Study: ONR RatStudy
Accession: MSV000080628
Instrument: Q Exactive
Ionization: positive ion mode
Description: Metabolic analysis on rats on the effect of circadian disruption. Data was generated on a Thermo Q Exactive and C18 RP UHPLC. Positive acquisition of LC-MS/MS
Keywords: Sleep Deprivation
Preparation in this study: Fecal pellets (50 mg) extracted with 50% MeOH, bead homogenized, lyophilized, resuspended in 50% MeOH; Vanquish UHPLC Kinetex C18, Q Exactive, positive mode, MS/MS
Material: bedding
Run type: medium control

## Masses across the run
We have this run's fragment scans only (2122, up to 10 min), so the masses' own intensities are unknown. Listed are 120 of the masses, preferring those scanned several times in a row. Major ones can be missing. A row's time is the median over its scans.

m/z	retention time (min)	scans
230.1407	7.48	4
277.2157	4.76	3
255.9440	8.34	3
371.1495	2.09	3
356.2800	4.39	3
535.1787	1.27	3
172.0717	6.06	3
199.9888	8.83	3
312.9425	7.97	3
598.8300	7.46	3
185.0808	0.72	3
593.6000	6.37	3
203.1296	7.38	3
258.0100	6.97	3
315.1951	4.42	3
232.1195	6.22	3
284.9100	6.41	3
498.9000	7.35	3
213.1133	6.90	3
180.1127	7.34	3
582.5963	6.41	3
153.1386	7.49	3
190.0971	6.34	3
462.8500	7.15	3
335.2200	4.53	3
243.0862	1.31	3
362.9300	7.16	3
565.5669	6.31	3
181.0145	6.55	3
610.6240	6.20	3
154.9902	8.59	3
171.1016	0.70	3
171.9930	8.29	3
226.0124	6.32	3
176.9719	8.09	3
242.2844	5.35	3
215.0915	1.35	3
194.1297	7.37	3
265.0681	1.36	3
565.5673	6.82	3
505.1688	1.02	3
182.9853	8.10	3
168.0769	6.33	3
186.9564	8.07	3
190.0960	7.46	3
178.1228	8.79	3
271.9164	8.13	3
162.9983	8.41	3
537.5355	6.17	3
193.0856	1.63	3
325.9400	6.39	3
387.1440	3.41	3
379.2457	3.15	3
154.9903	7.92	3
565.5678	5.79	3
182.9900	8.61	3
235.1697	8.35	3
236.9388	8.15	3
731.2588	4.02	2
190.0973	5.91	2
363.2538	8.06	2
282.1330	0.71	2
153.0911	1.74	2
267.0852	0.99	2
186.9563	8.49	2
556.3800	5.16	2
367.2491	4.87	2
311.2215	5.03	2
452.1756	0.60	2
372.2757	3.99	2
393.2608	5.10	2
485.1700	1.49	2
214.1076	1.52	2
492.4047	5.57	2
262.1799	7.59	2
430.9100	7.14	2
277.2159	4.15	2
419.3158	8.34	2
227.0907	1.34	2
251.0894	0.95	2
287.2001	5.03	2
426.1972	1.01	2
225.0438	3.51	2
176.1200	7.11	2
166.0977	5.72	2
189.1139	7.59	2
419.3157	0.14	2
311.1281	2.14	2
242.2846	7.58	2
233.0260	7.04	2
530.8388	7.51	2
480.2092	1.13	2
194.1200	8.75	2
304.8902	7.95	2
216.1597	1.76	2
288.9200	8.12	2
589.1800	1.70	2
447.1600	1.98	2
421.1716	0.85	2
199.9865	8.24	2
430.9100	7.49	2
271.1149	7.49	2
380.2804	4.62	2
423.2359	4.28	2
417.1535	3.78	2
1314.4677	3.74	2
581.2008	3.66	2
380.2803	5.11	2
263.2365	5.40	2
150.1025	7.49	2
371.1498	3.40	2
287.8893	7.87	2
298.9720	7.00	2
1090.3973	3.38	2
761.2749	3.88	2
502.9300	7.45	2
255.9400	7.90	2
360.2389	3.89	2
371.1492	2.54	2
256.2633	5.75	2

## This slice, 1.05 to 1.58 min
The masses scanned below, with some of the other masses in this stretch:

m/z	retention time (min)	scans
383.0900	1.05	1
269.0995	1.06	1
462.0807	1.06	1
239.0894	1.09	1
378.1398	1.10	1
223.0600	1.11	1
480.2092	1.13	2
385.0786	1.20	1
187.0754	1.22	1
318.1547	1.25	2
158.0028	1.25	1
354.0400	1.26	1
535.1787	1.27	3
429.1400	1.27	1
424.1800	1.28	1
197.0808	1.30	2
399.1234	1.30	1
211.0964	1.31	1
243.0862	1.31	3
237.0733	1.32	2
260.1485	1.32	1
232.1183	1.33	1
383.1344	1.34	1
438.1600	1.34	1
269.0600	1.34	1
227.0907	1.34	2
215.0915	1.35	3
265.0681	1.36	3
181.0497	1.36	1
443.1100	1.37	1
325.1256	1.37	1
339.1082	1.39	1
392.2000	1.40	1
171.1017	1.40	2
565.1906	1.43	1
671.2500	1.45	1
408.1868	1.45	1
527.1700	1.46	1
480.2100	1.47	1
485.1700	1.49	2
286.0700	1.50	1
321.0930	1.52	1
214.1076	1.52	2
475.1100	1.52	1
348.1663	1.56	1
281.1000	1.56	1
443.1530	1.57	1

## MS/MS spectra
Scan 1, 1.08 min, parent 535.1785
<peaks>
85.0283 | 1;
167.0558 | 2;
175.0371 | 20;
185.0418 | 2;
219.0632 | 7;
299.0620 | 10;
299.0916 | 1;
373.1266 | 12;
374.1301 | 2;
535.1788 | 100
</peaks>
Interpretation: C24H32NaO12+; most likely C24H32O12 as [M+Na]+. No structure assigned. (p = 0.75).
Peaks: 85.0283 C4H5O2+; 167.0558 C5H11O6+; 175.0371 C8H8NaO3+; 185.0418 C6H10NaO5+; 219.0632 C10H12NaO4+; 299.0620 C9H15O11+; 299.0916 C17H15O5+; 373.1266 C18H22NaO7+ (C6H10O5 lost); 535.1788 C24H32NaO12+ precursor

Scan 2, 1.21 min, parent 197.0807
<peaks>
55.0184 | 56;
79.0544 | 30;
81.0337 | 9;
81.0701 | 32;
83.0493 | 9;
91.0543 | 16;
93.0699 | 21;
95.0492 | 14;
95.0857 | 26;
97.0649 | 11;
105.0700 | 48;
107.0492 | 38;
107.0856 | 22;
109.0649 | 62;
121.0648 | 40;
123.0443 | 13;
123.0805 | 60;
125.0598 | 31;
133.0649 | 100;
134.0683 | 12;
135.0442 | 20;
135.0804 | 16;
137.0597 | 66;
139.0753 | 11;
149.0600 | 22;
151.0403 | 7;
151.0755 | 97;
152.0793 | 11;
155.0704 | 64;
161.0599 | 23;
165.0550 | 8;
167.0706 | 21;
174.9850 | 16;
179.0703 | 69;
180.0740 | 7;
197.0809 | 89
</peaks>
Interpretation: The ion is C10H13O4+. (p = 0.99).
Peaks: 55.0184 C3H3O+ (C7H10O3 lost); 79.0544 C6H7+ (C4H6O4 lost); 81.0337 C5H5O+ (C5H8O3 lost); 81.0701 C6H9+ (C4H4O4 lost); 83.0493 C5H7O+ (C5H6O3 lost); 91.0543 C7H7+ (C3H6O4 lost); 93.0699 C7H9+ (C3H4O4 lost); 95.0492 C6H7O+ (C4H6O3 lost); 95.0857 C7H11+ (C3H2O4 lost); 97.0649 C6H9O+ (C4H4O3 lost); 105.0700 C8H9+ (C2H4O4 lost); 107.0492 C7H7O+ (C3H6O3 lost); 107.0856 C8H11+ (C2H2O4 lost); 109.0649 C7H9O+ (C3H4O3 lost); 121.0648 C8H9O+ (C2H4O3 lost); 123.0443 C7H7O2+ (C3H6O2 lost); 123.0805 C8H11O+ (C2H2O3 lost); 125.0598 C7H9O2+ (C3H4O2 lost); 133.0649 C9H9O+ (CH2O2 + H2O lost); 135.0442 C8H7O2+ (C2H6O2 lost); 135.0804 C9H11O+ (CH2O3 lost); 137.0597 C8H9O2+ (C2H4O2 lost); 139.0753 C8H11O2+ (C2H2O2 lost); 149.0600 C9H9O2+ (CH4O2 lost); 151.0755 C9H11O2+ (CH2O2 lost); 155.0704 C8H11O3+ (C2H2O lost); 161.0599 C10H9O2+ (2 H2O lost); 165.0550 C9H9O3+ (CH4O lost); 167.0706 C9H11O3+ (CH2O lost); 179.0703 C10H11O3+ (H2O lost); 197.0809 C10H13O4+ precursor

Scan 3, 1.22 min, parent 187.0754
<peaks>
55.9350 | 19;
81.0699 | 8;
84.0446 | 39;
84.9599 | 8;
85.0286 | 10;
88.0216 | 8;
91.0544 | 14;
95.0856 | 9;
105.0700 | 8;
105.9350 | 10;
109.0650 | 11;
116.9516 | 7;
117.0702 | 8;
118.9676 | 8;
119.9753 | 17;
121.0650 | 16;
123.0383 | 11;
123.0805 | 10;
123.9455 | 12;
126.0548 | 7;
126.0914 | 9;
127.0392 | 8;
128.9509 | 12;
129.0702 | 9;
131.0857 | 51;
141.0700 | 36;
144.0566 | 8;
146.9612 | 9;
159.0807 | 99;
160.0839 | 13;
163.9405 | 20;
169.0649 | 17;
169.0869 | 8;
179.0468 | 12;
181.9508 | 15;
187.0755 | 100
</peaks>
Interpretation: The ion is C12H11O2+. (p = 0.99).
Peaks: 85.0286 C4H5O2+ (C8H6 lost); 91.0544 C7H7+ (C5H4O2 lost); 105.0700 C8H9+ (C4H2O2 lost); 117.0702 C9H9+ (C3H2O2 lost); 121.0650 C8H9O+ (C4H2O lost); 129.0702 C10H9+ (C2H2O2 lost); 131.0857 C10H11+ (C2O2 lost); 141.0700 C11H9+ (CH2O2 lost); 159.0807 C11H11O+ (CO lost); 169.0649 C12H9O+ (H2O lost); 187.0755 C12H11O2+ precursor

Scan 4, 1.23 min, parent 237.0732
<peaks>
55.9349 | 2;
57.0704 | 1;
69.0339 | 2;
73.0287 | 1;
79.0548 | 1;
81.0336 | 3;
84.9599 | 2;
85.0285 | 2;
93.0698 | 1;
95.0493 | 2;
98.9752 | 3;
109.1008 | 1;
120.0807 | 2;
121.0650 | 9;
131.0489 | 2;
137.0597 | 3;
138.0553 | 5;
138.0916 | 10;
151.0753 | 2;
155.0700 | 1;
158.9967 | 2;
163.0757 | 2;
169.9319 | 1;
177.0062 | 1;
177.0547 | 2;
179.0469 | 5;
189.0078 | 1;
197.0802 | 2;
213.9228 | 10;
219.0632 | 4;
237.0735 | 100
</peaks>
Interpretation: Neutral losses: H2O to 219.0632. Low-mass fragments fit 109.1008 C8H13+, 95.0493 C6H7O+, 93.0698 C7H9+, 85.0285 C4H5O2+, 79.0548 C6H7+, 73.0287 C3H5O2+, 69.0339 C4H5O+, 57.0704 C4H9+.

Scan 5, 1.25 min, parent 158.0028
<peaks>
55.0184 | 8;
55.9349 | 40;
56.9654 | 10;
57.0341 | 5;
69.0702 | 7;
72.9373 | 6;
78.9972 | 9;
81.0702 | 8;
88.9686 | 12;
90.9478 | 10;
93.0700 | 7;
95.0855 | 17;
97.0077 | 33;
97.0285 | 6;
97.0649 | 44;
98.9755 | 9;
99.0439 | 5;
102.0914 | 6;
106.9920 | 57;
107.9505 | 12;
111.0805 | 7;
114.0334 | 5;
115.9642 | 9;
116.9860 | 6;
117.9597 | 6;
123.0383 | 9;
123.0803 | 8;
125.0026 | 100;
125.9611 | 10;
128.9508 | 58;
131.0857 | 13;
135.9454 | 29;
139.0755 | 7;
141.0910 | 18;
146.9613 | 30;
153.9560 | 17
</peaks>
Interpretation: Low-mass fragments fit 55.0184 C3H3O+.

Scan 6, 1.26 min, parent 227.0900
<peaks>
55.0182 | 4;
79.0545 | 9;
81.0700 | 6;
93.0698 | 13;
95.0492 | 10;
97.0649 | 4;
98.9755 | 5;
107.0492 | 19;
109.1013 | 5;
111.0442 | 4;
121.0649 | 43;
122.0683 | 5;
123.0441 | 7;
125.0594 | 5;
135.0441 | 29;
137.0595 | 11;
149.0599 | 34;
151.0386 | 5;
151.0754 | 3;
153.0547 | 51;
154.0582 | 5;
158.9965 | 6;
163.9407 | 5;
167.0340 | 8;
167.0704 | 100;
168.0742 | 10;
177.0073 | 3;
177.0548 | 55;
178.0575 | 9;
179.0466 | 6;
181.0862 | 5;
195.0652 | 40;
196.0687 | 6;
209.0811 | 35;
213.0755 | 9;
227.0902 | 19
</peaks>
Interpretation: The ion is C11H15O5+. (p = 1.00).
Peaks: 55.0182 C3H3O+ (C8H12O4 lost); 79.0545 C6H7+ (C5H8O5 lost); 81.0700 C6H9+ (C5H6O5 lost); 93.0698 C7H9+ (C4H6O5 lost); 95.0492 C6H7O+ (C5H8O4 lost); 97.0649 C6H9O+ (C5H6O4 lost); 107.0492 C7H7O+ (C4H8O4 lost); 109.1013 C8H13+ (C3H2O5 lost); 111.0442 C6H7O2+ (C5H8O3 lost); 121.0649 C8H9O+ (C3H6O4 lost); 123.0441 C7H7O2+ (C4H8O3 lost); 125.0594 C7H9O2+ (C4H6O3 lost); 135.0441 C8H7O2+ (C3H8O3 lost); 137.0595 C8H9O2+ (C3H6O3 lost); 149.0599 C9H9O2+ (C2H6O3 lost); 151.0386 C8H7O3+ (C3H8O2 lost); 153.0547 C8H9O3+ (C3H6O2 lost); 167.0340 C8H7O4+ (C3H8O lost); 167.0704 C9H11O3+ (C2H4O2 lost); 177.0548 C10H9O3+; 181.0862 C10H13O3+ (CH2O2 lost); 195.0652 C10H11O4+ (CH4O lost); 209.0811 C11H13O4+ (H2O lost); 213.0755 C10H13O5+ (CH2 lost); 227.0902 C11H15O5+ precursor

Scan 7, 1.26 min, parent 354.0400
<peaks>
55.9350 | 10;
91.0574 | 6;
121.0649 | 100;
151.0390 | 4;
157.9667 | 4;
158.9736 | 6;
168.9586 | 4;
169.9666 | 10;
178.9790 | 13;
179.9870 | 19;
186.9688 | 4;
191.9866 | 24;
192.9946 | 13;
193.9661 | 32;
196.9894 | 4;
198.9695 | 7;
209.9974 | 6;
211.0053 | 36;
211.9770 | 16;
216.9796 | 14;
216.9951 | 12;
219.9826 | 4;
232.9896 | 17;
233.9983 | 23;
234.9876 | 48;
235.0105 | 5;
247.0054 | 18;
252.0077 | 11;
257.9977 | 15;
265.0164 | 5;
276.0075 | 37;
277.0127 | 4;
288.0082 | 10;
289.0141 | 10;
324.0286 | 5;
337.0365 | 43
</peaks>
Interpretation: Tentative formulas, best first: C16H13NNaO5S+, score 0.19. Neutral losses: C6H10O5 to 191.9866.

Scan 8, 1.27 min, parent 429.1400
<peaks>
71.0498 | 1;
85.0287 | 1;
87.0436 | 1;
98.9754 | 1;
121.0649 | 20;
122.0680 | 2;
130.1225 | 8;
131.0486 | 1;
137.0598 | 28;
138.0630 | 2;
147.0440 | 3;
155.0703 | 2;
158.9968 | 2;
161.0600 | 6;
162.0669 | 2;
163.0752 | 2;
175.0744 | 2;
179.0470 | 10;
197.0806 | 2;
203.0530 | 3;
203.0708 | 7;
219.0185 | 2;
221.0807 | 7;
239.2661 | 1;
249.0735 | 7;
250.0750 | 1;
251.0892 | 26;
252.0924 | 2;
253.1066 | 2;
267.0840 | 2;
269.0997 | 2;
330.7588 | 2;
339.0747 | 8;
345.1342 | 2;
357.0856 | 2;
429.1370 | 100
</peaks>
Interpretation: Tentative formulas, best first: C20H21N4O7+, score 0.26.

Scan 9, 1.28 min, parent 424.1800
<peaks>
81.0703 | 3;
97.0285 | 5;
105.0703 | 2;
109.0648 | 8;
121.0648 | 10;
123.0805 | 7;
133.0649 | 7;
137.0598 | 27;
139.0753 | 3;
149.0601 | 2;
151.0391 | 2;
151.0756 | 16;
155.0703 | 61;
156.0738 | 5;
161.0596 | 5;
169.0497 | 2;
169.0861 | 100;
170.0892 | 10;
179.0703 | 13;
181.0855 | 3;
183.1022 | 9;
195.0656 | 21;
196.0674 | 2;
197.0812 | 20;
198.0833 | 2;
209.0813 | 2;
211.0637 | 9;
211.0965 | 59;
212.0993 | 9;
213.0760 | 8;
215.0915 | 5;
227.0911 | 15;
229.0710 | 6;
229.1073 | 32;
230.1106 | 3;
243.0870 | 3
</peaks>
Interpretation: C17H30NO11+; most likely C17H26O11 as [M+NH4]+. No structure assigned. (p = 0.94).
Peaks: 97.0285 C5H5O2+; 109.0648 C7H9O+; 121.0648 C8H9O+; 123.0805 C8H11O+; 133.0649 C9H9O+; 137.0598 C8H9O2+; 151.0756 C9H11O2+; 155.0703 C8H11O3+; 161.0596 C10H9O2+; 169.0861 C9H13O3+; 179.0703 C10H11O3+; 183.1022 C10H15O3+; 195.0656 C10H11O4+; 197.0812 C10H13O4+; 211.0965 C11H15O4+; 213.0760 C10H13O5+; 215.0915 C10H15O5+; 227.0911 C11H15O5+ (C6H15NO6 lost); 229.0710 C10H13O6+ (C7H17NO5 lost); 229.1073 C11H17O5+ (C6H13NO6 lost)

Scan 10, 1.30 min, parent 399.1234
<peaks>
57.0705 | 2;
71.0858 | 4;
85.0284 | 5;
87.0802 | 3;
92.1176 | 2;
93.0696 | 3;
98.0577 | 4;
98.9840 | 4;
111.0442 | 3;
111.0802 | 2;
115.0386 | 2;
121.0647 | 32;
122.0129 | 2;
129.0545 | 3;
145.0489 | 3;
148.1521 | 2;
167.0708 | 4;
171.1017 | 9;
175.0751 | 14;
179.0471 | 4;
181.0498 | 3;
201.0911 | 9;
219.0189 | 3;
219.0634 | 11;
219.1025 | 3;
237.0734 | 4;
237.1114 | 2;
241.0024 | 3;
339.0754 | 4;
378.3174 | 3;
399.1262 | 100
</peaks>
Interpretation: Low-mass fragments fit 115.0386 C5H7O3+, 93.0696 C7H9+, 85.0284 C4H5O2+, 71.0858 C5H11+, 57.0705 C4H9+.

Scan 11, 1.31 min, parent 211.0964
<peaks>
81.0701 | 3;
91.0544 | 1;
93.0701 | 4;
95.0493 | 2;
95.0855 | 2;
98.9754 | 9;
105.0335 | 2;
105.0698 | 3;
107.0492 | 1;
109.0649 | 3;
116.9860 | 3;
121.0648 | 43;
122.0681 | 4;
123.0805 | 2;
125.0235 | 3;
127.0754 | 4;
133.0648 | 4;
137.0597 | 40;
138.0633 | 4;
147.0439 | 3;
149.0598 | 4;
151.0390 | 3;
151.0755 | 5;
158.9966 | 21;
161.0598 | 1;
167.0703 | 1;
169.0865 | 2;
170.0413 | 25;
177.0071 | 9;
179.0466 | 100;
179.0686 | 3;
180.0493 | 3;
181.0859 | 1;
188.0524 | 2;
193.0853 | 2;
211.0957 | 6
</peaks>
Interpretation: The ion is C11H15O4+. A better scan would help confirm this. Some main peaks are unassigned, so the spectrum may be mixed.

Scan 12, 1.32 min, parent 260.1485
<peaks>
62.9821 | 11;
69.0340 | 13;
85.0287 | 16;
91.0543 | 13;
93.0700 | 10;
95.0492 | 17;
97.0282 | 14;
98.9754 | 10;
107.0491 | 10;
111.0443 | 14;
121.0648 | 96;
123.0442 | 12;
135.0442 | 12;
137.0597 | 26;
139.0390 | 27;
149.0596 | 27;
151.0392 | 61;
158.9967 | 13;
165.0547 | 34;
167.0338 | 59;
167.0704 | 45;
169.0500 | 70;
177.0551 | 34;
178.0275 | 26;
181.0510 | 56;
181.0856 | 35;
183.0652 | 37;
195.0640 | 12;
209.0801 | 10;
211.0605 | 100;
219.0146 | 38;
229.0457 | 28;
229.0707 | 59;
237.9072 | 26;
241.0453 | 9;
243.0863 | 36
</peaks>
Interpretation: Tentative composition C12H22NO5+. A better scan would help confirm this. Some main peaks are unassigned, so the spectrum may be mixed.

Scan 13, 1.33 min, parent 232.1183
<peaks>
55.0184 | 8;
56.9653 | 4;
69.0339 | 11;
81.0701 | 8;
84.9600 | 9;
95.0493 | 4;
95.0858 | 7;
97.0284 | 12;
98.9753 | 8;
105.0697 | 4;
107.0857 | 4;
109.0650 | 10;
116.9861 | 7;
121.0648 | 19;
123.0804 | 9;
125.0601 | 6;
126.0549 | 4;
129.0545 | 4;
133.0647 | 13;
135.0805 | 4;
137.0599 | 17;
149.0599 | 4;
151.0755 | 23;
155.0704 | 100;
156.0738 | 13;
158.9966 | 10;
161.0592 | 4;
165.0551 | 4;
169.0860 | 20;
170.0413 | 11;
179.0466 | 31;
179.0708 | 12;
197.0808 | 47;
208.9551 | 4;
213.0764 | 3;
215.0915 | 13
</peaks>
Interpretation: C10H18NO5+; most likely C10H14O5 as [M+NH4]+. No structure assigned. (p = 0.91).
Peaks: 55.0184 C3H3O+ (C7H15NO4 lost); 69.0339 C4H5O+ (C6H13NO4 lost); 81.0701 C6H9+ (C4H9NO5 lost); 95.0858 C7H11+ (C3H7NO5 lost); 97.0284 C5H5O2+ (C5H13NO3 lost); 109.0650 C7H9O+ (C3H9NO4 lost); 121.0648 C8H9O+; 123.0804 C8H11O+ (C2H7NO4 lost); 125.0601 C7H9O2+ (C3H9NO3 lost); 129.0545 C6H9O3+ (C4H9NO2 lost); 133.0647 C9H9O+; 137.0599 C8H9O2+; 151.0755 C9H11O2+; 155.0704 C8H11O3+ (C2H7NO2 lost); 165.0551 C9H9O3+; 169.0860 C9H13O3+ (CH5NO2 lost); 179.0708 C10H11O3+ (2 H2O + NH3 lost); 197.0808 C10H13O4+ (H2O + NH3 lost); 215.0915 C10H15O5+ (NH3 lost)

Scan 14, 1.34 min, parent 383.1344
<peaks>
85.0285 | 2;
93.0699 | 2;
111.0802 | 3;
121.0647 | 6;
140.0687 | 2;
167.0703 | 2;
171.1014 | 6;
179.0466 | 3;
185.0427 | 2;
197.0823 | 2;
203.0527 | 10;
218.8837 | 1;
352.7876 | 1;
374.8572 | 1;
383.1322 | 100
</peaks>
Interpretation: Low-mass fragments fit 93.0699 C7H9+, 85.0285 C4H5O2+.

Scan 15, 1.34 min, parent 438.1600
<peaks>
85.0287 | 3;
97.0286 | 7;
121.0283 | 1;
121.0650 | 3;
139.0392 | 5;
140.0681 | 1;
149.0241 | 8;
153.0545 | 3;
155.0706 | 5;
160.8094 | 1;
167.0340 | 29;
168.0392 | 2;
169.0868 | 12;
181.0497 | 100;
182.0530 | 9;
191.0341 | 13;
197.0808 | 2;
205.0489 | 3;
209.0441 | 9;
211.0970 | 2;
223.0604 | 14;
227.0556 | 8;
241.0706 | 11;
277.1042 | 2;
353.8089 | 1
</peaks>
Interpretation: C17H28NO12+; most likely C17H24O12 as [M+NH4]+. No structure assigned. (p = 0.98). Class: Prenol lipids.
Possible structures for C17H24O12 [M+NH4]+ (probability): 0.14 COC(=O)C1=COC(OC2OC(CO)C(O)C(O)C2O)C(=CCO)C1CC(=O)O; 0.11 COC(=O)C1=COC(OC2OC(CO)C(O)C(O)C2O)C(C2CO2)C1CC(=O)O; 0.05 COC(=O)C1=COC(OC2OC(CO)C(O)C(O)C2O)C(=CCO)C1C(=O)OC; 0.70 something else
Peaks: 97.0286 C5H5O2+; 139.0392 C7H7O3+; 149.0241 C8H5O3+; 155.0706 C8H11O3+; 167.0340 C8H7O4+; 169.0868 C9H13O3+; 181.0497 C9H9O4+; 191.0341 C10H7O4+; 209.0441 C10H9O5+; 223.0604 C11H11O5+; 227.0556 C10H11O6+; 241.0706 C11H13O6+ (C6H15NO6 lost)

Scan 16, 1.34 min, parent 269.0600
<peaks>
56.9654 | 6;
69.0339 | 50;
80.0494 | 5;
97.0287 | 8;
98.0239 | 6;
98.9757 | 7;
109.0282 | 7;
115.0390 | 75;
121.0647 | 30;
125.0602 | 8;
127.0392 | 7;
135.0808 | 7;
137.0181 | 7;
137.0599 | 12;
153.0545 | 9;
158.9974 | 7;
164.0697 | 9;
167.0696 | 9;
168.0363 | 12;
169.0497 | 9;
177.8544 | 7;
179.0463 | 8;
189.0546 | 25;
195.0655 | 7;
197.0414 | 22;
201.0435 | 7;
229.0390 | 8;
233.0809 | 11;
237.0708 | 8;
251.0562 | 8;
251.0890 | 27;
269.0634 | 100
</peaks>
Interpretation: Tentative formulas, best first: C11H13N2O4S+, score 0.10. Low-mass fragments fit 135.0808 C9H11O+, 127.0392 C6H7O3+, 125.0602 C7H9O2+, 115.0390 C5H7O3+, 98.0239 C4H4NO2+, 97.0287 C5H5O2+, 80.0494 C5H6N+, 69.0339 C4H5O+.

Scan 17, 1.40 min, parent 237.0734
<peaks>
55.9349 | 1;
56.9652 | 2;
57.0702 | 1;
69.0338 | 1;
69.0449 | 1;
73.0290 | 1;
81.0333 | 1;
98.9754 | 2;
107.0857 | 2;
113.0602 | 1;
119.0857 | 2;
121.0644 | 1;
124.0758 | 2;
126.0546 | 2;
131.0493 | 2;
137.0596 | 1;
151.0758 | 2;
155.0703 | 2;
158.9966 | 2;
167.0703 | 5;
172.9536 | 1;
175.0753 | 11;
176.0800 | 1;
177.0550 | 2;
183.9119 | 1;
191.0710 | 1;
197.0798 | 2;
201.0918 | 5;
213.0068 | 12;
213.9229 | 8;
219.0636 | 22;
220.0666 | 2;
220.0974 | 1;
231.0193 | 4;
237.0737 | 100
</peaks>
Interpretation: Appears at about the same time as scan 13, and together they fit one molecule, C10H14O5, as [M+NH4]+ there and [M+Na]+ here. The ion is then C10H14NaO5+.

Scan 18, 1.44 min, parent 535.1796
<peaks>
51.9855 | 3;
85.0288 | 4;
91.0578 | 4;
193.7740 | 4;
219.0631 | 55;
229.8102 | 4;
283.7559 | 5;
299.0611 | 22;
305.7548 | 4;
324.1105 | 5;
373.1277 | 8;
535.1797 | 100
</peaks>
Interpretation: Tentative composition C24H32NaO12+. (p = 0.51).
Peaks: 85.0288 C4H5O2+; 219.0631 C10H12NaO4+; 299.0611 C9H15O11+; 535.1797 C24H32NaO12+ precursor

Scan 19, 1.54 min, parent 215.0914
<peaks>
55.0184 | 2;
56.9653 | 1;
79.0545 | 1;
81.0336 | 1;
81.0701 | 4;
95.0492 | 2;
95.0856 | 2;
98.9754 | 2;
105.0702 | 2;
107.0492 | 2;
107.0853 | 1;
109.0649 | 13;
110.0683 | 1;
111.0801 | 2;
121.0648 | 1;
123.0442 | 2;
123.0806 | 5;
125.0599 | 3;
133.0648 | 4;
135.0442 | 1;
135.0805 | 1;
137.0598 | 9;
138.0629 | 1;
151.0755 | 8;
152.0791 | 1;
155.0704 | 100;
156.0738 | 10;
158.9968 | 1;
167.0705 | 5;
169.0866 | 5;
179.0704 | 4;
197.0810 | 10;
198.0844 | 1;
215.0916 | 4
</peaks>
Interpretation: This mass peaks at the same time as that of scan 13, and the two masses fit one molecule, C10H14O5, as [M+NH4]+ there and [M+H]+ here. So this ion is probably C10H15O5+.
Peaks: 109.0649 C7H9O+ (C3H6O4 lost); 123.0806 C8H11O+ (C2H4O4 lost); 137.0598 C8H9O2+ (C2H6O3 lost); 151.0755 C9H11O2+ (CH2O2 + H2O lost); 155.0704 C8H11O3+ (C2H4O2 lost); 167.0705 C9H11O3+ (CH4O2 lost); 169.0866 C9H13O3+ (CH2O2 lost); 179.0704 C10H11O3+ (2 H2O lost); 197.0810 C10H13O4+ (H2O lost); 215.0916 C10H15O5+ precursor

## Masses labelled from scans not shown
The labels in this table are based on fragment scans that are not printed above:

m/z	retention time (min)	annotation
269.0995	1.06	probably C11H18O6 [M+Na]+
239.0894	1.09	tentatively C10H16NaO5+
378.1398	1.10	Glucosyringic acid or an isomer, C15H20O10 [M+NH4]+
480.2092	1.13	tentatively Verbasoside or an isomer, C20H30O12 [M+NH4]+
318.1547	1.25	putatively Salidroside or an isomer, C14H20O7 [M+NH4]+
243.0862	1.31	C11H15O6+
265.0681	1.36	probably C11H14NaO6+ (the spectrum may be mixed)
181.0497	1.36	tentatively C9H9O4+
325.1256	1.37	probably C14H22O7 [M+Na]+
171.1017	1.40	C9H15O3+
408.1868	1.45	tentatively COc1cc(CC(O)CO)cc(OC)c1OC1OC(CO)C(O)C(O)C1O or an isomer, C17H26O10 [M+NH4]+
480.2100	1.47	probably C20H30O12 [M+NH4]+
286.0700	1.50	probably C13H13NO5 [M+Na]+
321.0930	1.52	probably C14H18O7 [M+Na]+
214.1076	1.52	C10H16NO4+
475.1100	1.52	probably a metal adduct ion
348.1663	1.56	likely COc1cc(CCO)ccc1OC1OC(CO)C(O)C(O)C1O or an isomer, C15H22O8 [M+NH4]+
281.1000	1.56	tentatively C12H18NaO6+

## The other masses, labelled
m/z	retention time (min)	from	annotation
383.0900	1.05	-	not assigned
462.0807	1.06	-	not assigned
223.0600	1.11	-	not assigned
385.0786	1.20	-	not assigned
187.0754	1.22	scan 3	C12H11O2+
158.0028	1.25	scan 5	not assigned
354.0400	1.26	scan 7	not assigned
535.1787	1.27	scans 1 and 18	probably C24H32O12 [M+Na]+
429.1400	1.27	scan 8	not assigned
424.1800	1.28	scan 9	probably C17H26O11 [M+NH4]+
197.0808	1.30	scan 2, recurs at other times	C10H13O4+ (perhaps background, or a peak's tail)
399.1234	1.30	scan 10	not assigned
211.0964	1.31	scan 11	probably C11H15O4+ (the spectrum may be mixed)
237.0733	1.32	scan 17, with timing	probably [M+Na]+ of the molecule that gives 215.0915 (C10H14O5)
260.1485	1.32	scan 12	tentatively C12H22NO5+ (the spectrum may be mixed)
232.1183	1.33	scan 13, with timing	probably [M+NH4]+ of the molecule that gives 215.0915 (C10H14O5)
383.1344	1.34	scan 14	not assigned
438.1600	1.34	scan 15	probably C17H24O12 [M+NH4]+
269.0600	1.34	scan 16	not assigned
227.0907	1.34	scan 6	C11H15O5+
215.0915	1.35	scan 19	probably C10H14O5 [M+H]+
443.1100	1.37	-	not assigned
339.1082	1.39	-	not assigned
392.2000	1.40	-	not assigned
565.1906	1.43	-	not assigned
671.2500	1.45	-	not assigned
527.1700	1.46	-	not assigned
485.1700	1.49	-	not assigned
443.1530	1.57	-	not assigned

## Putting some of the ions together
- At 1.35 min, 3 masses probably come from one molecule, C10H14O5: 215.0915 [M+H]+, 237.0733 [M+Na]+ and 232.1183 [M+NH4]+.